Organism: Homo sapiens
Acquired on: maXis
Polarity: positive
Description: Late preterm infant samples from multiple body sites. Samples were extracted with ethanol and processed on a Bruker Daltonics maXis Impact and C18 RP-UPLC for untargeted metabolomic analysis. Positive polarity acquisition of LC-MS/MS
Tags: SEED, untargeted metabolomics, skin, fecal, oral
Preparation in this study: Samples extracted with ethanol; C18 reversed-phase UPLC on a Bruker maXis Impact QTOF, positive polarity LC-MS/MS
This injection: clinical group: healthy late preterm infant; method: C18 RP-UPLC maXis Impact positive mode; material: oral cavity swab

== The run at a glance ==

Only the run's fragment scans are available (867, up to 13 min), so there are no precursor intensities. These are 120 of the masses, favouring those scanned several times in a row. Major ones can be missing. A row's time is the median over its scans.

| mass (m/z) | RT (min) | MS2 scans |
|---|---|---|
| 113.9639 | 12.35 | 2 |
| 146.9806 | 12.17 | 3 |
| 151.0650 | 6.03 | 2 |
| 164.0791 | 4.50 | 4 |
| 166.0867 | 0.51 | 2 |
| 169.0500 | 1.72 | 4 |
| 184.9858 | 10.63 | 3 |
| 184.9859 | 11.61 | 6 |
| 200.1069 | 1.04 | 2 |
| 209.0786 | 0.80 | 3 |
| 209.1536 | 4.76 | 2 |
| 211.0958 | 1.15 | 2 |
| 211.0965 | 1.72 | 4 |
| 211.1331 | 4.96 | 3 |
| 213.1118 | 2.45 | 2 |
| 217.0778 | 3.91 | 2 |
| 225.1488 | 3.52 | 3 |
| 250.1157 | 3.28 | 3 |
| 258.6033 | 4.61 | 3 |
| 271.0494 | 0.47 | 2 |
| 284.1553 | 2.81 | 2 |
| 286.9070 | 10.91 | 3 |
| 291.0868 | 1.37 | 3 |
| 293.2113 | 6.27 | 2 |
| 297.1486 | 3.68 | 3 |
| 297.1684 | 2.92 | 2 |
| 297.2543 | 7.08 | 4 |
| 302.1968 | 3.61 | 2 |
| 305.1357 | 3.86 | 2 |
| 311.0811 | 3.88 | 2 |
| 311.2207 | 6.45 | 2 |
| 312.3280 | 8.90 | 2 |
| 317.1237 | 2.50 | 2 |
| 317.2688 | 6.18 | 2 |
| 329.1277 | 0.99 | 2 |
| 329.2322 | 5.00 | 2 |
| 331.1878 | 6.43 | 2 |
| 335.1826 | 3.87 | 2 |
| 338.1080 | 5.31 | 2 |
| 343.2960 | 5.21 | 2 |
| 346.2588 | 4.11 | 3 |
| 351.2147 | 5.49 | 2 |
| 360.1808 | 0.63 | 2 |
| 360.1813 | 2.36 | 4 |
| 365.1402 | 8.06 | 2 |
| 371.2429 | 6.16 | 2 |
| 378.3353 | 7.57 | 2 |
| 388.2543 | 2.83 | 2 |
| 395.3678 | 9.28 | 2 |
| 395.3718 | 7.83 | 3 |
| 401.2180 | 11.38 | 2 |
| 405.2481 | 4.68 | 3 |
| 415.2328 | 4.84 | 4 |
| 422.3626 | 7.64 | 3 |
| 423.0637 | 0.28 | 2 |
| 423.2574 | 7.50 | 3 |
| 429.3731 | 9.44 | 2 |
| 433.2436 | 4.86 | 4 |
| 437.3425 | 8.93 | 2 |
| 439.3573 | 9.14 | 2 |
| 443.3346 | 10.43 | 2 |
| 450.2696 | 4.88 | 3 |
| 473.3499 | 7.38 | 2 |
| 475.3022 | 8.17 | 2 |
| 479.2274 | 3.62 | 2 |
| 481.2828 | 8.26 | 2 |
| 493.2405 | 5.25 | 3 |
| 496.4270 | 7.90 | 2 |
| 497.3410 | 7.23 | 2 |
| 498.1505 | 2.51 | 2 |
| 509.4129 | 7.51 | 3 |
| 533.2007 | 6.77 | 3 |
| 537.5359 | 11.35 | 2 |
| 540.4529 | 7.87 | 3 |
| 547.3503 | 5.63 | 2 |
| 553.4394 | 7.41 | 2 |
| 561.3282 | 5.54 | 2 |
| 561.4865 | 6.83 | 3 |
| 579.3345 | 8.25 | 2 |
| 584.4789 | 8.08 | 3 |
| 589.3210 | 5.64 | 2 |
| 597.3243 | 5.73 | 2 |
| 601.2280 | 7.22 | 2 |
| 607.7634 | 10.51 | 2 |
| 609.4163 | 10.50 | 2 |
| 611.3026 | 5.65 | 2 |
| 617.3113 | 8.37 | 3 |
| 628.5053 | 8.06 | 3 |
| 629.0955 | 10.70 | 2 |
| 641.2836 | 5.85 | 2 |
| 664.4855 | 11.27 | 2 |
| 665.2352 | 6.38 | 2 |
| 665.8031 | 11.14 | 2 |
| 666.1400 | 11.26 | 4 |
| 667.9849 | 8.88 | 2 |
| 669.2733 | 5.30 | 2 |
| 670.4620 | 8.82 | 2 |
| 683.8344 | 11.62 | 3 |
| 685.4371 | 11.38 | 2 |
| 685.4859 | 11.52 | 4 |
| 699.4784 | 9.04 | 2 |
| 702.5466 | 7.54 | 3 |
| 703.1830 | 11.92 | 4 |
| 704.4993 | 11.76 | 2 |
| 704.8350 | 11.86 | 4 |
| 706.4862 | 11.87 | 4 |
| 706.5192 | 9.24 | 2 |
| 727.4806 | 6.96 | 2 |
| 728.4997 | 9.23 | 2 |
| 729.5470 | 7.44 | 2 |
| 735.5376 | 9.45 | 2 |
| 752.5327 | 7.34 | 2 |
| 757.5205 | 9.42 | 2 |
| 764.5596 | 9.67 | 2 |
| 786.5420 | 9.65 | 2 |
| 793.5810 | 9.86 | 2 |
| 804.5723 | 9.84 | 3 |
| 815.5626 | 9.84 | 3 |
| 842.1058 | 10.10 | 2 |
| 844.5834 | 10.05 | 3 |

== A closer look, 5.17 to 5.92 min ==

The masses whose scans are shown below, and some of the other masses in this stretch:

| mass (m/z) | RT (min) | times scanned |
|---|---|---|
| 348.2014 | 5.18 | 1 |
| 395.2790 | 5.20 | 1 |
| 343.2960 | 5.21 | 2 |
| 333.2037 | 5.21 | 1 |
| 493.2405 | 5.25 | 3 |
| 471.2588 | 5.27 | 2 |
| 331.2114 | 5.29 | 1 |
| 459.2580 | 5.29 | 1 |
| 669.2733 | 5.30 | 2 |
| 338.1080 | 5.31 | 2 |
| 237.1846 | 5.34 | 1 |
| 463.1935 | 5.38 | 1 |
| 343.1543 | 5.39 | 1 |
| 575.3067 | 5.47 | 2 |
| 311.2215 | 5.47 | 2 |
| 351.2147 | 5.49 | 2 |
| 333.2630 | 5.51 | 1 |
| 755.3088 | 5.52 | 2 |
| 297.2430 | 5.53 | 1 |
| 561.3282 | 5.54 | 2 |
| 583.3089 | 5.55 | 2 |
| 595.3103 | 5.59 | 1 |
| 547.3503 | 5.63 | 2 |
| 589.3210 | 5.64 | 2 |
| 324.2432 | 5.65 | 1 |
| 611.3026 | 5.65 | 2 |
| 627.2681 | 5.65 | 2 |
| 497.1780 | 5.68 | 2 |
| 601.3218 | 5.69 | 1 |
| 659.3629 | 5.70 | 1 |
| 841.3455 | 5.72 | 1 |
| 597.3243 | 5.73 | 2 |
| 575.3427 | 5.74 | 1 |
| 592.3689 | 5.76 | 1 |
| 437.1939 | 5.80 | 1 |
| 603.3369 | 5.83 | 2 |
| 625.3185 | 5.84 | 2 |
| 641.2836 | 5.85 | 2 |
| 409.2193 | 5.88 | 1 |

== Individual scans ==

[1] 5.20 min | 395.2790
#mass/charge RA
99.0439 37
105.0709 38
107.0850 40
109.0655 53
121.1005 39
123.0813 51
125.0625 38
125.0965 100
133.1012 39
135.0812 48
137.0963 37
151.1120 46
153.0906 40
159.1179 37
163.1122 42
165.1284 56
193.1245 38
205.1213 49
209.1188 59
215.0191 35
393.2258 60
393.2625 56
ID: Best ion formula, uncertain: C23H39O5+.
Assigned peaks: 99.0439 = C5H7O2+; 105.0709 = C8H9+; 107.0850 = C8H11+; 109.0655 = C7H9O+; 121.1005 = C9H13+; 123.0813 = C8H11O+; 125.0965 = C8H13O+; 133.1012 = C10H13+; 135.0812 = C9H11O+; 137.0963 = C9H13O+; 151.1120 = C10H15O+; 153.0906 = C9H13O2+; 159.1179 = C12H15+; 163.1122 = C11H15O+; 165.1284 = C11H17O+

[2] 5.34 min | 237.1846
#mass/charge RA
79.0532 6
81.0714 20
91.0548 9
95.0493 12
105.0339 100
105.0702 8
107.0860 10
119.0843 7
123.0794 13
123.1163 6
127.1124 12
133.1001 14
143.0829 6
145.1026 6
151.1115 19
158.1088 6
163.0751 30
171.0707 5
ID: C15H25O2+; most likely C15H24O2 as [M+H]+. No structure assigned.
Assigned peaks: 91.0548 = C7H7+ loss of C8H18O2; 95.0493 = C6H7O+ loss of C9H18O; 105.0339 = C7H5O+; 105.0702 = C8H9+ loss of C7H16O2; 107.0860 = C8H11+ loss of C7H14O2; 123.1163 = C9H15+ loss of C6H10O2; 127.1124 = C8H15O+ loss of C7H10O; 151.1115 = C10H15O+ loss of C5H10O

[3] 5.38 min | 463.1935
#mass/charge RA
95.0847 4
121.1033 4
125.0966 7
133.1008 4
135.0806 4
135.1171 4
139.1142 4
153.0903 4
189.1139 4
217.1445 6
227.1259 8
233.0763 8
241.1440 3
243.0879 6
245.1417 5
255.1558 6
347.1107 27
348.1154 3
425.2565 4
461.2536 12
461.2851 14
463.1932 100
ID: Best ion formula, uncertain: C22H32NaO9+. This scan alone may not settle the call.
Assigned peaks: 95.0847 = C7H11+; 125.0966 = C8H13O+; 133.1008 = C10H13+; 135.0806 = C9H11O+; 135.1171 = C10H15+; 153.0903 = C9H13O2+; 217.1445 = C11H21O4+; 227.1259 = C10H20NaO4+; 241.1440 = C13H21O4+; 243.0879 = C11H15O6+; 347.1107 = C16H20NaO7+ loss of C6H12O2; 463.1932 = C22H32NaO9+ precursor

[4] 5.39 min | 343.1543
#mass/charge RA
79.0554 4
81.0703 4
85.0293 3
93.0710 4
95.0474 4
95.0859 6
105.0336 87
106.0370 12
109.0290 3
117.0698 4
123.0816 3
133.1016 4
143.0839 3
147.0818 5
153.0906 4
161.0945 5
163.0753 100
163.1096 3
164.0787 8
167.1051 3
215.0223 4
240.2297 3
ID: [M+H]+ of C20H22O5; best candidate, uncertain: Di(propylene glycol) dibenzoate, CC(COCC(C)OC(=O)c1ccccc1)OC(=O)c1ccccc1. Likely class: Benzene and substituted derivatives.
Candidates for C20H22O5 [M+H]+, with the chance of each: Di(propylene glycol) dibenzoate, CC(COCC(C)OC(=O)c1ccccc1)OC(=O)c1ccccc1, p=0.58; 2-(2-benzoyloxypropoxy)propyl benzoate, CC(COC(=O)c1ccccc1)OCC(C)OC(=O)c1ccccc1, p=0.11; 3-(3-benzoyloxypropoxy)propyl benzoate, O=C(OCCCOCCCOC(=O)c1ccccc1)c1ccccc1, p=0.10; 2-(1-benzoyloxypropan-2-yloxy)propyl benzoate, CC(COC(=O)c1ccccc1)OC(C)COC(=O)c1ccccc1, p=0.09; none of these, p=0.12
Assigned peaks: 81.0703 = C6H9+; 95.0859 = C7H11+; 105.0336 = C7H5O+; 133.1016 = C10H13+; 163.0753 = C10H11O2+ loss of C10H12O3

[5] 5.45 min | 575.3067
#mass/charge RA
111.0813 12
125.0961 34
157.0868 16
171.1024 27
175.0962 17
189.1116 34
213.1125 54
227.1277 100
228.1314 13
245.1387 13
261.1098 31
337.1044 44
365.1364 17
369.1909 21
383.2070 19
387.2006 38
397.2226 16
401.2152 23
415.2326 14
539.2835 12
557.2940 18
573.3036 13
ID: Best ion formula, uncertain: C28H47O12+.
Assigned peaks: 111.0813 = C7H11O+; 125.0961 = C8H13O+; 157.0868 = C8H13O3+; 171.1024 = C9H15O3+; 175.0962 = C8H15O4+; 189.1116 = C9H17O4+; 213.1125 = C11H17O4+; 227.1277 = C12H19O4+; 245.1387 = C12H21O5+; 369.1909 = C19H29O7+; 383.2070 = C20H31O7+ loss of C8H16O5; 387.2006 = C19H31O8+ loss of C9H16O4; 397.2226 = C21H33O7+ loss of C7H14O5; 415.2326 = C21H35O8+ loss of C7H12O4; 539.2835 = C28H43O10+ loss of 2 H2O

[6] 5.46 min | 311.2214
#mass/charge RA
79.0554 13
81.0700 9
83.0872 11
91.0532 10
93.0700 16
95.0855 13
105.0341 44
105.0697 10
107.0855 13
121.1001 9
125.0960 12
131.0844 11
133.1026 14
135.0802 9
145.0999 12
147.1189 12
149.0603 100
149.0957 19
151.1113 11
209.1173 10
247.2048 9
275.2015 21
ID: C18H31O4+; most likely C18H30O4 as [M+H]+. No structure assigned.
Assigned peaks: 79.0554 = C6H7+; 81.0700 = C6H9+; 93.0700 = C7H9+; 95.0855 = C7H11+; 105.0341 = C7H5O+; 105.0697 = C8H9+; 107.0855 = C8H11+; 125.0960 = C8H13O+ loss of C10H18O3; 135.0802 = C9H11O+ loss of C9H20O3; 149.0603 = C9H9O2+; 149.0957 = C10H13O+ loss of C8H18O3; 151.1113 = C10H15O+ loss of C8H16O3; 209.1173 = C12H17O3+ loss of C6H14O; 275.2015 = C18H27O2+ loss of 2 H2O

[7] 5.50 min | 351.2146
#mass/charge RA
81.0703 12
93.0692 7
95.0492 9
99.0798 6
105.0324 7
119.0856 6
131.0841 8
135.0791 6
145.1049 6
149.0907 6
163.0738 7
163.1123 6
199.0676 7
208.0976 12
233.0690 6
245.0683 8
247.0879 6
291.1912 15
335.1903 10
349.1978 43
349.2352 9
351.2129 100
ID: Best ion formula, uncertain: C18H32NaO5+. This scan alone may not settle the call.

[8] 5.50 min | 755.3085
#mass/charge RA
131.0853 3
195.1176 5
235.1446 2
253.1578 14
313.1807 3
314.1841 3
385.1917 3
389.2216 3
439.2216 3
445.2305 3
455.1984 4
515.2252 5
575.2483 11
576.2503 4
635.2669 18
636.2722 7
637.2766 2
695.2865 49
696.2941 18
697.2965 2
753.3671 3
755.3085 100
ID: Best ion formula, uncertain: C34H52NaO17+.

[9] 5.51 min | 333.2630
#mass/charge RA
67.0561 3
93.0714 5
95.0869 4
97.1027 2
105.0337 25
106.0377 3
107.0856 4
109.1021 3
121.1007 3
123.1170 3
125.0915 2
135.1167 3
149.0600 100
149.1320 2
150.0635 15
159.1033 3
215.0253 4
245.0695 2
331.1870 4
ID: The ion is C18H37O5+. This scan alone may not settle the call.

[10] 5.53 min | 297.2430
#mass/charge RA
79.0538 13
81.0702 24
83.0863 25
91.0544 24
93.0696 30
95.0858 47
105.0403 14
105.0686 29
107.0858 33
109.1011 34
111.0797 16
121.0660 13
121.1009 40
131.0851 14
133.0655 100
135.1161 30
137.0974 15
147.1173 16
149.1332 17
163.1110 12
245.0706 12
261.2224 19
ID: Best ion formula, uncertain: C18H33O3+.
Assigned peaks: 79.0538 = C6H7+; 81.0702 = C6H9+; 83.0863 = C6H11+; 91.0544 = C7H7+; 93.0696 = C7H9+; 95.0858 = C7H11+; 107.0858 = C8H11+ loss of C10H22O3; 109.1011 = C8H13+ loss of C10H20O3; 121.0660 = C8H9O+; 121.1009 = C9H13+ loss of C9H20O3; 131.0851 = C10H11+; 133.0655 = C9H9O+; 147.1173 = C11H15+; 149.1332 = C11H17+ loss of C7H16O3; 261.2224 = C18H29O+ loss of 2 H2O

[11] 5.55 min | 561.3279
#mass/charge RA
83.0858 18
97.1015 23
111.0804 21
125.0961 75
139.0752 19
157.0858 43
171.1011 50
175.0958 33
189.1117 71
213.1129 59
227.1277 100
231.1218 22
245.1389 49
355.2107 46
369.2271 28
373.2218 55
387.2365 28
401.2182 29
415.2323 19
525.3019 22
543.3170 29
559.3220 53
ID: Best ion formula, uncertain: C28H49O11+.
Assigned peaks: 83.0858 = C6H11+; 97.1015 = C7H13+; 111.0804 = C7H11O+; 125.0961 = C8H13O+; 139.0752 = C8H11O2+; 157.0858 = C8H13O3+; 171.1011 = C9H15O3+; 189.1117 = C9H17O4+; 213.1129 = C11H17O4+; 227.1277 = C12H19O4+; 245.1389 = C12H21O5+; 355.2107 = C19H31O6+; 369.2271 = C20H33O6+ loss of C8H16O5; 373.2218 = C19H33O7+ loss of C9H16O4; 401.2182 = C20H33O8+ loss of C8H16O3; 415.2323 = C21H35O8+ loss of C7H14O3; 543.3170 = C28H47O10+ loss of H2O

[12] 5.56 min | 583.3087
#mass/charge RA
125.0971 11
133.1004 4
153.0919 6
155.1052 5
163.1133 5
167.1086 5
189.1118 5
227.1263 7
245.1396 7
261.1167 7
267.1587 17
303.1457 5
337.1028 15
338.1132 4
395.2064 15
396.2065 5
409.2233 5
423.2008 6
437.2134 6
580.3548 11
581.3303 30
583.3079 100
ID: C28H48NaO11+; most likely C28H48O11 as [M+Na]+. No structure assigned. This scan alone may not settle the call.
Assigned peaks: 125.0971 = C8H13O+; 153.0919 = C9H13O2+; 155.1052 = C7H16NaO2+; 189.1118 = C9H17O4+; 227.1263 = C10H20NaO4+; 245.1396 = C12H21O5+; 267.1587 = C15H23O4+; 303.1457 = C14H23O7+; 409.2233 = C22H33O7+; 423.2008 = C20H32NaO8+ loss of C8H16O3; 437.2134 = C21H34NaO8+ loss of C7H14O3; 583.3079 = C28H48NaO11+ precursor

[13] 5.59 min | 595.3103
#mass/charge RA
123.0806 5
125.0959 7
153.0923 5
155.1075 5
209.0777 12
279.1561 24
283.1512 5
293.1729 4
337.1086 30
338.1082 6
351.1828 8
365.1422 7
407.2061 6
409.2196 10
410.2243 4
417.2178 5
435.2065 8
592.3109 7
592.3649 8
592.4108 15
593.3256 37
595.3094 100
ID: By mass alone: 155.1075 C9H15O2+, 123.0806 C8H11O+. Formula: undetermined. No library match.

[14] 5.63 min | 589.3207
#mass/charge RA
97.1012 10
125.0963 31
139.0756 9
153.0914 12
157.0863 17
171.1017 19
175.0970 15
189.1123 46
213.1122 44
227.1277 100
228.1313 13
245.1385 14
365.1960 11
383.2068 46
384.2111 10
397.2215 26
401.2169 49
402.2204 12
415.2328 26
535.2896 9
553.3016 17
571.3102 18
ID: Best ion formula, uncertain: C29H49O12+.
Assigned peaks: 97.1012 = C7H13+; 125.0963 = C8H13O+; 139.0756 = C8H11O2+; 153.0914 = C9H13O2+; 157.0863 = C8H13O3+; 171.1017 = C9H15O3+; 175.0970 = C8H15O4+; 189.1123 = C9H17O4+; 213.1122 = C11H17O4+; 227.1277 = C12H19O4+; 245.1385 = C12H21O5+; 365.1960 = C20H29O6+; 383.2068 = C20H31O7+; 397.2215 = C21H33O7+ loss of C8H16O5; 401.2169 = C20H33O8+ loss of C9H16O4; 415.2328 = C21H35O8+ loss of C8H14O4; 535.2896 = C29H43O9+ loss of 3 H2O; 553.3016 = C29H45O10+ loss of 2 H2O; 571.3102 = C29H47O11+ loss of H2O

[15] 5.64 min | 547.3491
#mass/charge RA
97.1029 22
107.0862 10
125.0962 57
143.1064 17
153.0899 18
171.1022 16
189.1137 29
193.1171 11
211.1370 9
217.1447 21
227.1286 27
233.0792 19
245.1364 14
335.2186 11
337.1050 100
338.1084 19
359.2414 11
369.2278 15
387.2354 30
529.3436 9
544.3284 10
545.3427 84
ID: Best ion formula, uncertain: C28H51O10+. This scan alone may not settle the call.

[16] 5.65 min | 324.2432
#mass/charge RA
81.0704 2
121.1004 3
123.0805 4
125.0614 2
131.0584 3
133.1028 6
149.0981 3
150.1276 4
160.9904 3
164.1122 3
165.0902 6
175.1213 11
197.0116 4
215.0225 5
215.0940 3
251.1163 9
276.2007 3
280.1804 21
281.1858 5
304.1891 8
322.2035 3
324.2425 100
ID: Likely 4-[4-(diethylamino)benzenecarboximidoyl]-N,N-diethylaniline, CCN(CC)c1ccc(C(=N)c2ccc(N(CC)CC)cc2)cc1 (C21H29N3, [M+H]+).

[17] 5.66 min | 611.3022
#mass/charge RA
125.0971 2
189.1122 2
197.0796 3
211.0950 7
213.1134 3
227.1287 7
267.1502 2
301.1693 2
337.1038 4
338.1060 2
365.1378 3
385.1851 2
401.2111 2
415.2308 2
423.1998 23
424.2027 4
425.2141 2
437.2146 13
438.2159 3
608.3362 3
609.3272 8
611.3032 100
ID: Best ion formula, uncertain: C29H48NaO12+.
Assigned peaks: 125.0971 = C8H13O+; 189.1122 = C9H17O4+; 197.0796 = C8H14NaO4+; 211.0950 = C9H16NaO4+; 213.1134 = C11H17O4+; 227.1287 = C12H19O4+; 415.2308 = C19H36NaO8+ loss of C10H12O4; 423.1998 = C20H32NaO8+ loss of C9H16O4; 425.2141 = C20H34NaO8+ loss of C9H14O4; 437.2146 = C21H34NaO8+ loss of C8H14O4; 611.3032 = C29H48NaO12+ precursor

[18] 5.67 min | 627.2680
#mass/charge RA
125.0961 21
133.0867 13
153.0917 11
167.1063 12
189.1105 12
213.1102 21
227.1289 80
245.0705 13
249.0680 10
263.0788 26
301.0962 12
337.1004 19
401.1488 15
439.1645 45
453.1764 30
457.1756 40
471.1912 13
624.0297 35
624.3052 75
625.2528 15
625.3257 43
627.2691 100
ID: By mass alone: 153.0917 C9H13O2+, 133.0867 C6H13O3+. Often a marker: 133.0867 (polyethylene glycol unit); isomers are possible. Formula: undetermined. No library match.

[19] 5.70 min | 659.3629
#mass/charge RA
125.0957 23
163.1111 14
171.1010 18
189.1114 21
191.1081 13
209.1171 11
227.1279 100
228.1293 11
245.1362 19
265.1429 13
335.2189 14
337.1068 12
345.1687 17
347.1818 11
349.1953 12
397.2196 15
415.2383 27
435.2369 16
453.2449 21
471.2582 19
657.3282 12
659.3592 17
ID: Best ion formula, uncertain: C33H55O13+. This scan alone may not settle the call.
Assigned peaks: 125.0957 = C8H13O+; 163.1111 = C11H15O+; 171.1010 = C9H15O3+; 209.1171 = C12H17O3+; 227.1279 = C12H19O4+; 265.1429 = C15H21O4+; 337.1068 = C20H17O5+; 345.1687 = C20H25O5+; 347.1818 = C27H23+; 349.1953 = C27H25+; 435.2369 = C24H35O7+; 471.2582 = C24H39O9+ loss of C9H16O4; 659.3592 = C33H55O13+ precursor

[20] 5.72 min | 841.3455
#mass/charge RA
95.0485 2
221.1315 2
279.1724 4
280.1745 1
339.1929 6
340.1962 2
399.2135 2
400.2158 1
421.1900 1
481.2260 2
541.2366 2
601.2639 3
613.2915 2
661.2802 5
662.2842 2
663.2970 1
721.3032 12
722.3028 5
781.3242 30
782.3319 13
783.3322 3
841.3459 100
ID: Losses from the precursor: C2H4O2 to 781.3242, C6H12O6 to 661.2802. Formula: undetermined. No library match.

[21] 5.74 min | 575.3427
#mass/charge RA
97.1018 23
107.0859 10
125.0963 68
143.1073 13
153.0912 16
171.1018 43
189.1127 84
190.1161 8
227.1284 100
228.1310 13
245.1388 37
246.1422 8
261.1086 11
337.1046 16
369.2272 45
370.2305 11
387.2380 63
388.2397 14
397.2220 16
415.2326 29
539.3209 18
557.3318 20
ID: Best ion formula, uncertain: C29H51O11+.
Assigned peaks: 97.1018 = C7H13+; 107.0859 = C8H11+; 125.0963 = C8H13O+; 143.1073 = C8H15O2+; 153.0912 = C9H13O2+; 171.1018 = C9H15O3+; 189.1127 = C9H17O4+; 227.1284 = C12H19O4+; 245.1388 = C12H21O5+; 369.2272 = C20H33O6+; 387.2380 = C20H35O7+ loss of C9H16O4; 397.2220 = C21H33O7+ loss of C8H18O4; 415.2326 = C21H35O8+ loss of C8H16O3; 539.3209 = C29H47O9+ loss of 2 H2O; 557.3318 = C29H49O10+ loss of H2O

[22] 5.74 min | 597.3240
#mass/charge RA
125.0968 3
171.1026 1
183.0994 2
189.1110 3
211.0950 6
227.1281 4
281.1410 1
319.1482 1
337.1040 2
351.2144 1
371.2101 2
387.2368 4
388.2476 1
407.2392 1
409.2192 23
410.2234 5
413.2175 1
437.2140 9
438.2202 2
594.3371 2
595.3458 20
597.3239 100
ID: Best ion formula, uncertain: C29H50NaO11+.
Assigned peaks: 125.0968 = C8H13O+; 171.1026 = C9H15O3+; 183.0994 = C8H16NaO3+; 211.0950 = C9H16NaO4+; 227.1281 = C12H19O4+; 319.1482 = C25H19+; 351.2144 = C18H32NaO5+; 409.2192 = C20H34NaO7+ loss of C9H16O4; 413.2175 = C21H33O8+ loss of C8H17NaO3; 437.2140 = C21H34NaO8+ loss of C8H16O3; 597.3239 = C29H50NaO11+ precursor

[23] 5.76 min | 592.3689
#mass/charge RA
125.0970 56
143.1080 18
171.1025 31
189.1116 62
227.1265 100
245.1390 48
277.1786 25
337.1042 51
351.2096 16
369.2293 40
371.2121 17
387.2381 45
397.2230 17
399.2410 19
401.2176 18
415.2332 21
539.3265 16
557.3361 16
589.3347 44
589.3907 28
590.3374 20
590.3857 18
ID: Best ion formula, uncertain: C29H54NO11+. This ion alone may not settle the call.

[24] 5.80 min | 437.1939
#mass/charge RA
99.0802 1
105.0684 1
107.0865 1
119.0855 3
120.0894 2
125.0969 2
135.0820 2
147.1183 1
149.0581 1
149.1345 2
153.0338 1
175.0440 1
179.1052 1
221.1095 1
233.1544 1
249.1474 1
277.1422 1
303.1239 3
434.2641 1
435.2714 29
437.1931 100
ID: Best ion formula, uncertain: C24H30NaO6+. This scan alone may not settle the call.

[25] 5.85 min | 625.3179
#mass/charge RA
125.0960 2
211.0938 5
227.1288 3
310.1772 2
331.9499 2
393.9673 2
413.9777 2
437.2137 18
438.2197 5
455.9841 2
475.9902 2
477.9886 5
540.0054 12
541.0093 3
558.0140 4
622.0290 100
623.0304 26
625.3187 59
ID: Best ion formula, uncertain: C30H50NaO12+. This scan alone may not settle the call. Much of the strong signal is not assigned to this ion.

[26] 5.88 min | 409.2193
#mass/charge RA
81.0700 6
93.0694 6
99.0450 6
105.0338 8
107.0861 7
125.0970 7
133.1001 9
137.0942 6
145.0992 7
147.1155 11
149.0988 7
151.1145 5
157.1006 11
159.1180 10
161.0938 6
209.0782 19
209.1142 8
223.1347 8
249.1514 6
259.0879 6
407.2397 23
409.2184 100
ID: By mass alone: 125.0970 C8H13O+, 107.0861 C8H11+, 93.0694 C7H9+, 81.0700 C6H9+. Formula: undetermined. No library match.

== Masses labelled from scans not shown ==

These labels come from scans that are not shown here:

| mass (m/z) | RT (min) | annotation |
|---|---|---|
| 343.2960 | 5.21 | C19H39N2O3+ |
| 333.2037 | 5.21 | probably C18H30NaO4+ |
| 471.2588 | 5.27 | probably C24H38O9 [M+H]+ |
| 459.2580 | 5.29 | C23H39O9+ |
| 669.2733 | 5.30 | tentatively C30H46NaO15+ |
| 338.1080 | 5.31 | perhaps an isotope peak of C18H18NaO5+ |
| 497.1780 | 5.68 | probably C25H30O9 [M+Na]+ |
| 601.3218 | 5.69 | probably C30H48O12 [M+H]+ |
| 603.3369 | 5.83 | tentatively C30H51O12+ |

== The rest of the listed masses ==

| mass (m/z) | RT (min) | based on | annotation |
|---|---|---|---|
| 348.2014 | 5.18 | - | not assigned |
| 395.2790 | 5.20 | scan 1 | tentatively C23H39O5+ |
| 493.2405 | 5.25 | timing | probably [M+Na]+ of the molecule that gives 471.2588 (C24H38O9) |
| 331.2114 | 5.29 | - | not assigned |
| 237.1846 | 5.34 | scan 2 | probably C15H24O2 [M+H]+ |
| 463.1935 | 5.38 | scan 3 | tentatively C22H32NaO9+ |
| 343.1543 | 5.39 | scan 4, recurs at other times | tentatively Di(propylene glycol) dibenzoate, C20H22O5 [M+H]+, usually a lab contaminant (perhaps background, or a peak's tail) |
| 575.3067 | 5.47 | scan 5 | tentatively C28H47O12+ |
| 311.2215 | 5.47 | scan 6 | probably C18H30O4 [M+H]+ |
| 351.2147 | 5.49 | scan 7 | tentatively C18H32NaO5+ |
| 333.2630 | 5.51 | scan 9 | probably C18H37O5+ |
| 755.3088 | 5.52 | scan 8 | tentatively C34H52NaO17+ |
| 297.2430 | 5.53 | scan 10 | tentatively C18H33O3+ |
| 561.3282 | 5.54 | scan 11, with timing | probably [M+H]+ of the molecule that gives 583.3089 (C28H48O11) |
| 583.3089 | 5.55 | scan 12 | probably C28H48O11 [M+Na]+ |
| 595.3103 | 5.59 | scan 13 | not assigned |
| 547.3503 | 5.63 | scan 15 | tentatively C28H51O10+ |
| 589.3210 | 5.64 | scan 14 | tentatively C29H49O12+ |
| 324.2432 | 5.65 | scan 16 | likely 4-[4-(diethylamino)benzenecarboximidoyl]-N,N-diethylaniline, C21H29N3 [M+H]+, usually a lab contaminant |
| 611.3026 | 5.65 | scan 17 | tentatively C29H48NaO12+ |
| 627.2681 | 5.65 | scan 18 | not assigned |
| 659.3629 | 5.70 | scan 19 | tentatively C33H55O13+ |
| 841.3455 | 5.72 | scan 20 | not assigned |
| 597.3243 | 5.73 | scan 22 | tentatively C29H50NaO11+ |
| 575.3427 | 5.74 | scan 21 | tentatively C29H51O11+ |
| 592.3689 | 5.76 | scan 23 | tentatively C29H54NO11+ |
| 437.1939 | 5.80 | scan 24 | tentatively C24H30NaO6+ |
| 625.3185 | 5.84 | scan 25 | tentatively C30H50NaO12+ (the spectrum may be mixed) |
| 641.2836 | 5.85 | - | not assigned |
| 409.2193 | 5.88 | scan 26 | not assigned |

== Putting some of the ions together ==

- At 5.27 min, 2 masses probably come from one molecule, C24H38O9: 471.2588 [M+H]+ and 493.2405 [M+Na]+.
- At 5.55 min, 2 masses probably come from one molecule, C28H48O11: 583.3089 [M+Na]+ and 561.3282 [M+H]+.